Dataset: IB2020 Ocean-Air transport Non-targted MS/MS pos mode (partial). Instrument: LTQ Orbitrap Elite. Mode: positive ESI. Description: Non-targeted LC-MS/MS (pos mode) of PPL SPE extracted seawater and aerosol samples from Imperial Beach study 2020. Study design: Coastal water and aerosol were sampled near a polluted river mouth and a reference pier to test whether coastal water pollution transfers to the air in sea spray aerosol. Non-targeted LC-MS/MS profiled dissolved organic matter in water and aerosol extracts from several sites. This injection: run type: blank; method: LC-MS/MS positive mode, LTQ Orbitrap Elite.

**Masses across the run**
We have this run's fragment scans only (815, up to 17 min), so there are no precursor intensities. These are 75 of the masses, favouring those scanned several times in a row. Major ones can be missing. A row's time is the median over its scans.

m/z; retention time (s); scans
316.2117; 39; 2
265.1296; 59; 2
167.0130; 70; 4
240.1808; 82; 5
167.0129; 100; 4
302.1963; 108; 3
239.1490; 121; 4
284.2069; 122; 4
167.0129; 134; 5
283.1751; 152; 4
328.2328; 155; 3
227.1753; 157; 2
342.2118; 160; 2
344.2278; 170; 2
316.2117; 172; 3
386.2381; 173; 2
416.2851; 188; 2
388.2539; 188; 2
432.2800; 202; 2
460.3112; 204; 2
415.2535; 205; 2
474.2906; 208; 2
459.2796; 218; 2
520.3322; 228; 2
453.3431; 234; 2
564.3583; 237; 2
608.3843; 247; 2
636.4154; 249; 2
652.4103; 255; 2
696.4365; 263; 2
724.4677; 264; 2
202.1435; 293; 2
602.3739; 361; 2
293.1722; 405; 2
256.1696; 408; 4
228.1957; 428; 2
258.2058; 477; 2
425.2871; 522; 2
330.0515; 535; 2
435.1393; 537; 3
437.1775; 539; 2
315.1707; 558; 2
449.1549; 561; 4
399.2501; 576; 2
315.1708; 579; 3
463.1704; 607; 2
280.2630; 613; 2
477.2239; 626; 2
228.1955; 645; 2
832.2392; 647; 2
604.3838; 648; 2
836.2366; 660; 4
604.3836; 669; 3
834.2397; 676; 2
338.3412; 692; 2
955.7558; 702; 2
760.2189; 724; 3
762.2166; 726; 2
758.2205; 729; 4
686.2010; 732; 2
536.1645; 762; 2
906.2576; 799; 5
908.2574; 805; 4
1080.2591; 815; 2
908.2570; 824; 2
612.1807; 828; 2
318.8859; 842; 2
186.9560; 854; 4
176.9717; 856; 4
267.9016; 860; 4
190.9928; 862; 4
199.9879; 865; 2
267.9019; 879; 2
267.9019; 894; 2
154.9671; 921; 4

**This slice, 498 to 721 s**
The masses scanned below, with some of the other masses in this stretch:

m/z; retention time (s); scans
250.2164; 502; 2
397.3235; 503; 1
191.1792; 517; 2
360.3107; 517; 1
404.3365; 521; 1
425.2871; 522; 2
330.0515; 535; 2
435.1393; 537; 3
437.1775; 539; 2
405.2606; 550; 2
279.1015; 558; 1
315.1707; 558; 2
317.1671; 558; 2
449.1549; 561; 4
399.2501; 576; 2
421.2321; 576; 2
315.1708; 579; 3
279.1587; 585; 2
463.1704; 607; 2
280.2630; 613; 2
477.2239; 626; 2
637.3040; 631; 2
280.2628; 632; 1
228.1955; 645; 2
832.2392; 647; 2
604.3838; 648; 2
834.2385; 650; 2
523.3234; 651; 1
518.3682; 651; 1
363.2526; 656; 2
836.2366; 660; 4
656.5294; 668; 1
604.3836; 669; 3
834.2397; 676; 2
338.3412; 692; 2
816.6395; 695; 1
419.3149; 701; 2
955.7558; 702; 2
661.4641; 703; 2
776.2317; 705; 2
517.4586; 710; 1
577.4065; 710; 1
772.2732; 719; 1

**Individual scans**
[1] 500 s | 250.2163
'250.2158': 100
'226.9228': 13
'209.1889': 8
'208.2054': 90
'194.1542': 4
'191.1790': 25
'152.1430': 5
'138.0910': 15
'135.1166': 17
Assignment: The ion is C16H28NO+.
Peak assignments:
- 135.1166 = C10H15+
- 138.0910 = C8H12NO+
- 152.1430 = C10H18N+ (C6H10O lost)
- 191.1790 = C14H23+ (C2H5NO lost)
- 194.1542 = C12H20NO+ (C4H8 lost)
- 208.2054 = C14H26N+ (C2H2O lost)
- 209.1889 = C14H25O+ (C2H3N lost)
- 250.2158 = C16H28NO+ precursor

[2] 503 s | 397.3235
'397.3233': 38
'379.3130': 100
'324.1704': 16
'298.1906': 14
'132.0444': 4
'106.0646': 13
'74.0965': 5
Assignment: Precursor loses H2O to 379.3130.

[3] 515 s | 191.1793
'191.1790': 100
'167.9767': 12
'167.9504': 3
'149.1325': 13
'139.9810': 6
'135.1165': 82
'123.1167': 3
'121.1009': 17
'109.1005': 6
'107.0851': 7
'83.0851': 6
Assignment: The ion is C14H23+.
Possible structures for C14H24O [M+H-H2O]+ (probability):
- CC(C)=CC1(O)C2(C)CCC(C2)C1(C)C, p=0.08
- 2-methyl-4-(2,6,6-trimethylcyclohexen-1-yl)but-3-en-2-ol, CC1=C(C=CC(C)(C)O)C(C)(C)CCC1, p=0.04
- 1,2,3,3,5,6-hexamethylbicyclo[2.2.2]oct-5-en-2-ol, CC1=C(C)C2(C)CCC1C(C)(C)C2(C)O, p=0.03
- not listed, p=0.85
Peak assignments:
- 83.0851 = C6H11+
- 107.0851 = C8H11+ (C6H12 lost)
- 109.1005 = C8H13+ (C6H10 lost)
- 121.1009 = C9H13+ (C5H10 lost)
- 135.1165 = C10H15+ (C4H8 lost)
- 149.1325 = C11H17+ (C3H6 lost)
- 191.1790 = C14H23+ precursor

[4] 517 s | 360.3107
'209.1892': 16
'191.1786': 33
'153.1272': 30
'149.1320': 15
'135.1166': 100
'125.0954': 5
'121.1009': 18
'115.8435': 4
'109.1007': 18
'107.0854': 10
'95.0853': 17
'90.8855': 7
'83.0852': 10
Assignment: Best ion formula, uncertain: C20H42NO4+.
Peak assignments:
- 83.0852 = C6H11+
- 95.0853 = C7H11+
- 107.0854 = C8H11+
- 109.1007 = C8H13+
- 121.1009 = C9H13+
- 125.0954 = C8H13O+
- 135.1166 = C10H15+
- 149.1320 = C11H17+
- 153.1272 = C10H17O+
- 191.1786 = C14H23+

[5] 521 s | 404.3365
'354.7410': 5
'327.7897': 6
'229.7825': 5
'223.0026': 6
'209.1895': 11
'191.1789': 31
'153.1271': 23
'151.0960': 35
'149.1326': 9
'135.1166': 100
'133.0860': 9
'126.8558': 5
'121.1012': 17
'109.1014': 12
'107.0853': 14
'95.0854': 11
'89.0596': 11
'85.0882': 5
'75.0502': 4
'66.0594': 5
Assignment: Candidate ion formulas, none certain: C22H46NO5+ 0.80. Top candidate: [M+NH4]+ of C22H42O5. If C22H46NO5+: fragments: 209.1895 C14H25O+, 191.1789 C14H23+, 153.1271 C10H17O+, 151.0960 C6H15O4+, 149.1326 C11H17+, 135.1166 C10H15+, 121.1012 C9H13+, 109.1014 C8H13+, 107.0853 C8H11+, 95.0854 C7H11+.

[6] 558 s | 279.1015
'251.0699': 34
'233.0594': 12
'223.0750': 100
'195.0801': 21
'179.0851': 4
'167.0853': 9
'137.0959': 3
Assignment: The ion is C18H15O3+.
Peak assignments:
- 167.0853 = C13H11+
- 179.0851 = C14H11+
- 195.0801 = C14H11O+ (C4H4O2 lost)
- 223.0750 = C15H11O2+ (C3H4O lost)
- 233.0594 = C16H9O2+ (C2H6O lost)
- 251.0699 = C16H11O3+ (C2H4 lost)

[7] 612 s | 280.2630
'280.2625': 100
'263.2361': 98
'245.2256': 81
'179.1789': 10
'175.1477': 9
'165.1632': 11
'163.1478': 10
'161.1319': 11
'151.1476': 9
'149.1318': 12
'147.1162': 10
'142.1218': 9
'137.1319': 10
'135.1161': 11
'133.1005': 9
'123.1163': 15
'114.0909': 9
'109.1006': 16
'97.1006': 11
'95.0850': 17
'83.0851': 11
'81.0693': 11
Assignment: The ion is C18H34NO+.
Peak assignments:
- 81.0693 = C6H9+
- 83.0851 = C6H11+
- 95.0850 = C7H11+
- 97.1006 = C7H13+
- 109.1006 = C8H13+
- 114.0909 = C6H12NO+
- 123.1163 = C9H15+
- 133.1005 = C10H13+
- 135.1161 = C10H15+
- 137.1319 = C10H17+
- 142.1218 = C8H16NO+
- 147.1162 = C11H15+
- 149.1318 = C11H17+
- 151.1476 = C11H19+
- 163.1478 = C12H19+
- 165.1632 = C12H21+
- 179.1789 = C13H23+
- 245.2256 = C18H29+ (H2O + NH3 lost)
- 263.2361 = C18H31O+ (NH3 lost)
- 280.2625 = C18H34NO+ precursor

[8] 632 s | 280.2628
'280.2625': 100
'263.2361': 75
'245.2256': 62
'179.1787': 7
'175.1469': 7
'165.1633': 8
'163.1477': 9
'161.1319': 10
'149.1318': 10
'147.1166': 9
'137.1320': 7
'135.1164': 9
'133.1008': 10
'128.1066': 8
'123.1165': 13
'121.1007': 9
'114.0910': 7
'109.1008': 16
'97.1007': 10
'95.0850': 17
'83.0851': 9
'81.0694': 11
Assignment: Tentatively the lipid FA 18:2 amide (C18H33NO, [M+H]+).
Peak assignments:
- 81.0694 = C6H9+
- 83.0851 = C6H11+
- 95.0850 = C7H11+
- 97.1007 = C7H13+
- 109.1008 = C8H13+
- 114.0910 = C6H12NO+
- 121.1007 = C9H13+
- 123.1165 = C9H15+
- 128.1066 = C7H14NO+
- 133.1008 = C10H13+
- 135.1164 = C10H15+
- 137.1320 = C10H17+
- 147.1166 = C11H15+
- 149.1318 = C11H17+
- 163.1477 = C12H19+
- 165.1633 = C12H21+
- 179.1787 = C13H23+
- 245.2256 = C18H29+ (H2O + NH3 lost)
- 263.2361 = C18H31O+ (NH3 lost)
- 280.2625 = C18H34NO+ precursor

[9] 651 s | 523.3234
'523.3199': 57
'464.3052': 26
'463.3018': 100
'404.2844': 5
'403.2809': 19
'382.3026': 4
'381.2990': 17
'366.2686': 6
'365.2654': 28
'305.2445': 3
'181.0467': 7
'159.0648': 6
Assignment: [M+Na]+ of C27H48O8; a weak lead is 2,3-diacetyloxypropyl 12-acetyloxyoctadecanoate, CCCCCCC(CCCCCCCCCCC(=O)OCC(COC(C)=O)OC(C)=O)OC(C)=O or something close to it.
Possible structures for C27H48O8 [M+Na]+ (probability):
- 2,3-diacetyloxypropyl 12-acetyloxyoctadecanoate, CCCCCCC(CCCCCCCCCCC(=O)OCC(COC(C)=O)OC(C)=O)OC(C)=O, p=0.37
- 1,3-diacetyloxypropan-2-yl 12-acetyloxyoctadecanoate, CCCCCCC(CCCCCCCCCCC(=O)OC(COC(C)=O)COC(C)=O)OC(C)=O, p=0.07
- CCCCCCCC(CCCCCCCCCC(=O)OCC(COC(C)=O)OC(C)=O)OC(C)=O, p=0.06
- 2,3-diacetyloxypropyl 3-acetyloxyoctadecanoate, CCCCCCCCCCCCCCCC(CC(=O)OCC(COC(C)=O)OC(C)=O)OC(C)=O, p=0.03
- not listed, p=0.47
Peak assignments:
- 159.0648 = C7H11O4+
- 181.0467 = C7H10NaO4+
- 365.2654 = C20H38NaO4+
- 381.2990 = C23H41O4+
- 403.2809 = C23H40NaO4+
- 463.3018 = C25H44NaO6+ (C2H4O2 lost)
- 523.3199 = C27H48NaO8+ precursor

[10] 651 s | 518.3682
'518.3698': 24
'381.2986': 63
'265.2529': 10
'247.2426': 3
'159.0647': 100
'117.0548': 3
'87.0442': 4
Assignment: Elutes with scan 9, and together they fit one molecule, C27H48O8, as [M+Na]+ there and [M+NH4]+ here. That would make the ion C27H52NO8+.
Possible structures for C27H48O8 [M+NH4]+ (probability):
- 2,3-diacetyloxypropyl 12-acetyloxyoctadecanoate, CCCCCCC(CCCCCCCCCCC(=O)OCC(COC(C)=O)OC(C)=O)OC(C)=O, p=0.45
- 1,3-diacetyloxypropan-2-yl 12-acetyloxyoctadecanoate, CCCCCCC(CCCCCCCCCCC(=O)OC(COC(C)=O)COC(C)=O)OC(C)=O, p=0.07
- CCCCCCCC(CCCCCCCCCC(=O)OCC(COC(C)=O)OC(C)=O)OC(C)=O, p=0.06
- 2,3-diacetyloxypropyl 9-acetyloxyoctadecanoate, CCCCCCCCCC(CCCCCCCC(=O)OCC(COC(C)=O)OC(C)=O)OC(C)=O, p=0.04
- 1,3-diacetyloxypropan-2-yl 10-acetyloxyoctadecanoate, CCCCCCCCC(CCCCCCCCC(=O)OC(COC(C)=O)COC(C)=O)OC(C)=O, p=0.03
- not listed, p=0.35
Peak assignments:
- 87.0442 = C4H7O2+
- 159.0647 = C7H11O4+
- 381.2986 = C23H41O4+
- 518.3698 = C27H52NO8+ precursor

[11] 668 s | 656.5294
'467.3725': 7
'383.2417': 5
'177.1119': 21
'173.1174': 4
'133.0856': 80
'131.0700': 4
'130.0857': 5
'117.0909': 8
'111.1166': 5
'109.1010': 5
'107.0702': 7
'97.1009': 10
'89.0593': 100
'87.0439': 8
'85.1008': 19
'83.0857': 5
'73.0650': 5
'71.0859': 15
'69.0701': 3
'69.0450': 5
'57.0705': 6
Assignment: Ion C34H74NO10+, likely [M+NH4]+ of C34H70O10; structure open. Class: Organooxygen compounds.
Possible structures for C34H70O10 [M+NH4]+ (probability):
- CCCCCCCCCCCCCCCCOCCOCCOCCOCCOCCOCCOCCOCCOCCO, p=0.57
- not listed, p=0.43
Peak assignments:
- 57.0705 = C4H9+
- 71.0859 = C5H11+
- 73.0650 = C4H9O+
- 83.0857 = C6H11+
- 85.1008 = C6H13+
- 87.0439 = C4H7O2+
- 97.1009 = C7H13+
- 107.0702 = C4H11O3+
- 109.1010 = C8H13+
- 111.1166 = C8H15+
- 117.0909 = C6H13O2+
- 173.1174 = C9H17O3+

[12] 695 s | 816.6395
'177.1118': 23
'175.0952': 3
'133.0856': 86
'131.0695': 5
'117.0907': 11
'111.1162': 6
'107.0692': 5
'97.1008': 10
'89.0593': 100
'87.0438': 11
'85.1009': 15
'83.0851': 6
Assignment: Ion C42H90NO13+, likely [M+NH4]+ of C42H86O13; structure open. Class: Organooxygen compounds.
Possible structures for C42H86O13 [M+NH4]+ (probability):
- CCCCCCCCCCCCCCCCCCOCCOCCOCCOCCOCCOCCOCCOCCOCCOCCOCCOCCO, p=0.48
- CCCCCCCCC(CCCCCCCC)COCCOCCOCCOCCOCCOCCOCCOCCOCCOCCOCCOCCO, p=0.03
- not listed, p=0.49
Peak assignments:
- 83.0851 = C6H11+
- 85.1009 = C6H13+
- 87.0438 = C4H7O2+
- 89.0593 = C4H9O2+
- 97.1008 = C7H13+
- 107.0692 = C4H11O3+
- 111.1162 = C8H15+
- 117.0907 = C6H13O2+
- 131.0695 = C6H11O3+
- 133.0856 = C6H13O3+
- 177.1118 = C8H17O4+

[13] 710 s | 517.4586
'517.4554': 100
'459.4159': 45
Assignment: Candidate ion formulas, none certain: C32H62NaO3+ 0.09.

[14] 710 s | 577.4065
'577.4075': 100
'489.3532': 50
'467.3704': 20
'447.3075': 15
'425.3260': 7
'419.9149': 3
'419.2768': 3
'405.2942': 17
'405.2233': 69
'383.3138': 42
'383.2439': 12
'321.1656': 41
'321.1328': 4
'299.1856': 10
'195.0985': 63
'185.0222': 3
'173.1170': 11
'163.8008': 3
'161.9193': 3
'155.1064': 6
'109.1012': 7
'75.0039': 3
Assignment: Ion C32H58NaO7+, likely [M+Na]+ of C32H58O7; structure open. Class: Glycerolipids.
Peak assignments:
- 109.1012 = C8H13+
- 155.1064 = C9H15O2+
- 173.1170 = C9H17O3+
- 195.0985 = C9H16NaO3+
- 321.1656 = C16H26NaO5+
- 383.3138 = C23H43O4+
- 405.2233 = C21H34NaO6+
- 447.3075 = C25H44NaO5+
- 489.3532 = C28H50NaO5+ (C4H8O2 lost)
- 577.4075 = C32H58NaO7+ precursor

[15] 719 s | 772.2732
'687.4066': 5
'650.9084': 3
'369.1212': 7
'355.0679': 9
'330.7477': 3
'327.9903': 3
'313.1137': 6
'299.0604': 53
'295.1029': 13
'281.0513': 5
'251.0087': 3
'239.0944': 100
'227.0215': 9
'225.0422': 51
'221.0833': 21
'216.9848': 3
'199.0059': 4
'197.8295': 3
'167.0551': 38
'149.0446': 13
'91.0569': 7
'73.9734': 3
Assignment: Likely siloxane background ion.

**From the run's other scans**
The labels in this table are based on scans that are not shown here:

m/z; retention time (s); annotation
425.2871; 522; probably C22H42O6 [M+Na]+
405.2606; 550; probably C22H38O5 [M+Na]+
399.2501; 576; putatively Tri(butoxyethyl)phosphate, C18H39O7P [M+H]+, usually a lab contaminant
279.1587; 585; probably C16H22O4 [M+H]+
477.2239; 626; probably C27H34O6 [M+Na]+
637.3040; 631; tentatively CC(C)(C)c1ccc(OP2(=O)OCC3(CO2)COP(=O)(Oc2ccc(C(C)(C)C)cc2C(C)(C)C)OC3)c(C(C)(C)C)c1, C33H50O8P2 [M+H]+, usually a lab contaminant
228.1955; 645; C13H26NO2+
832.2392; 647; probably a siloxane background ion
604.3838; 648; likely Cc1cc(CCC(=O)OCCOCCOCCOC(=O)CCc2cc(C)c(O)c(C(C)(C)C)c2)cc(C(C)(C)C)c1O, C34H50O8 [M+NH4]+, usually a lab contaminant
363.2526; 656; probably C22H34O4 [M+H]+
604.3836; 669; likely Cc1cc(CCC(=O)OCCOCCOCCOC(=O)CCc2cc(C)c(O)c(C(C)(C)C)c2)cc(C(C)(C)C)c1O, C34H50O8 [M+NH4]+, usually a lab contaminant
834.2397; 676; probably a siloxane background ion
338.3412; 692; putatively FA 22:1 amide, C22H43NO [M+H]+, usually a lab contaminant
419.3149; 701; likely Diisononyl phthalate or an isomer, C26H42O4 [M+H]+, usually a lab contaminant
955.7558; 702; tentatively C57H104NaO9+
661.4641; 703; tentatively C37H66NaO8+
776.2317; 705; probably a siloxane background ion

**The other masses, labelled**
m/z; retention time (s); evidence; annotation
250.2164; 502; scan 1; C16H28NO+
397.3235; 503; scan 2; not assigned
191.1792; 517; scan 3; C14H23+
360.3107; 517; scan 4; tentatively C20H42NO4+
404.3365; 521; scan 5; not assigned
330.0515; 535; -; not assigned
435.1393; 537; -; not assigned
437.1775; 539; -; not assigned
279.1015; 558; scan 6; C18H15O3+
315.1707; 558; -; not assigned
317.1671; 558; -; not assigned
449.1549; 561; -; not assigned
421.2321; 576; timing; probably [M+Na]+ of the molecule that gives 399.2501 (putatively Tri(butoxyethyl)phosphate), usually a lab contaminant
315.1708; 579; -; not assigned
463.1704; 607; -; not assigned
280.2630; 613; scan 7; C18H34NO+
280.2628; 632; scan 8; tentatively FA 18:2 amide, C18H33NO [M+H]+, usually a lab contaminant
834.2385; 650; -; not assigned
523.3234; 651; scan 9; tentatively 2,3-diacetyloxypropyl 12-acetyloxyoctadecanoate or an isomer, C27H48O8 [M+Na]+
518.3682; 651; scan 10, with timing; probably [M+NH4]+ of the molecule that gives 523.3234 (C27H48O8)
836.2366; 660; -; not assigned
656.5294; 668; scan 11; probably C34H70O10 [M+NH4]+
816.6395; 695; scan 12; probably C42H86O13 [M+NH4]+
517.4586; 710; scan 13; not assigned
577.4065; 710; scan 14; probably C32H58O7 [M+Na]+
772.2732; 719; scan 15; probably a siloxane background ion

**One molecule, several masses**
- At 576 s, 2 masses probably come from one molecule, putatively Tri(butoxyethyl)phosphate (C18H39O7P), usually a lab contaminant: 399.2501 [M+H]+ and 421.2321 [M+Na]+.
- At 651 s, 2 masses probably come from one molecule, tentatively 2,3-diacetyloxypropyl 12-acetyloxyoctadecanoate or an isomer (C27H48O8): 523.3234 [M+Na]+ and 518.3682 [M+NH4]+.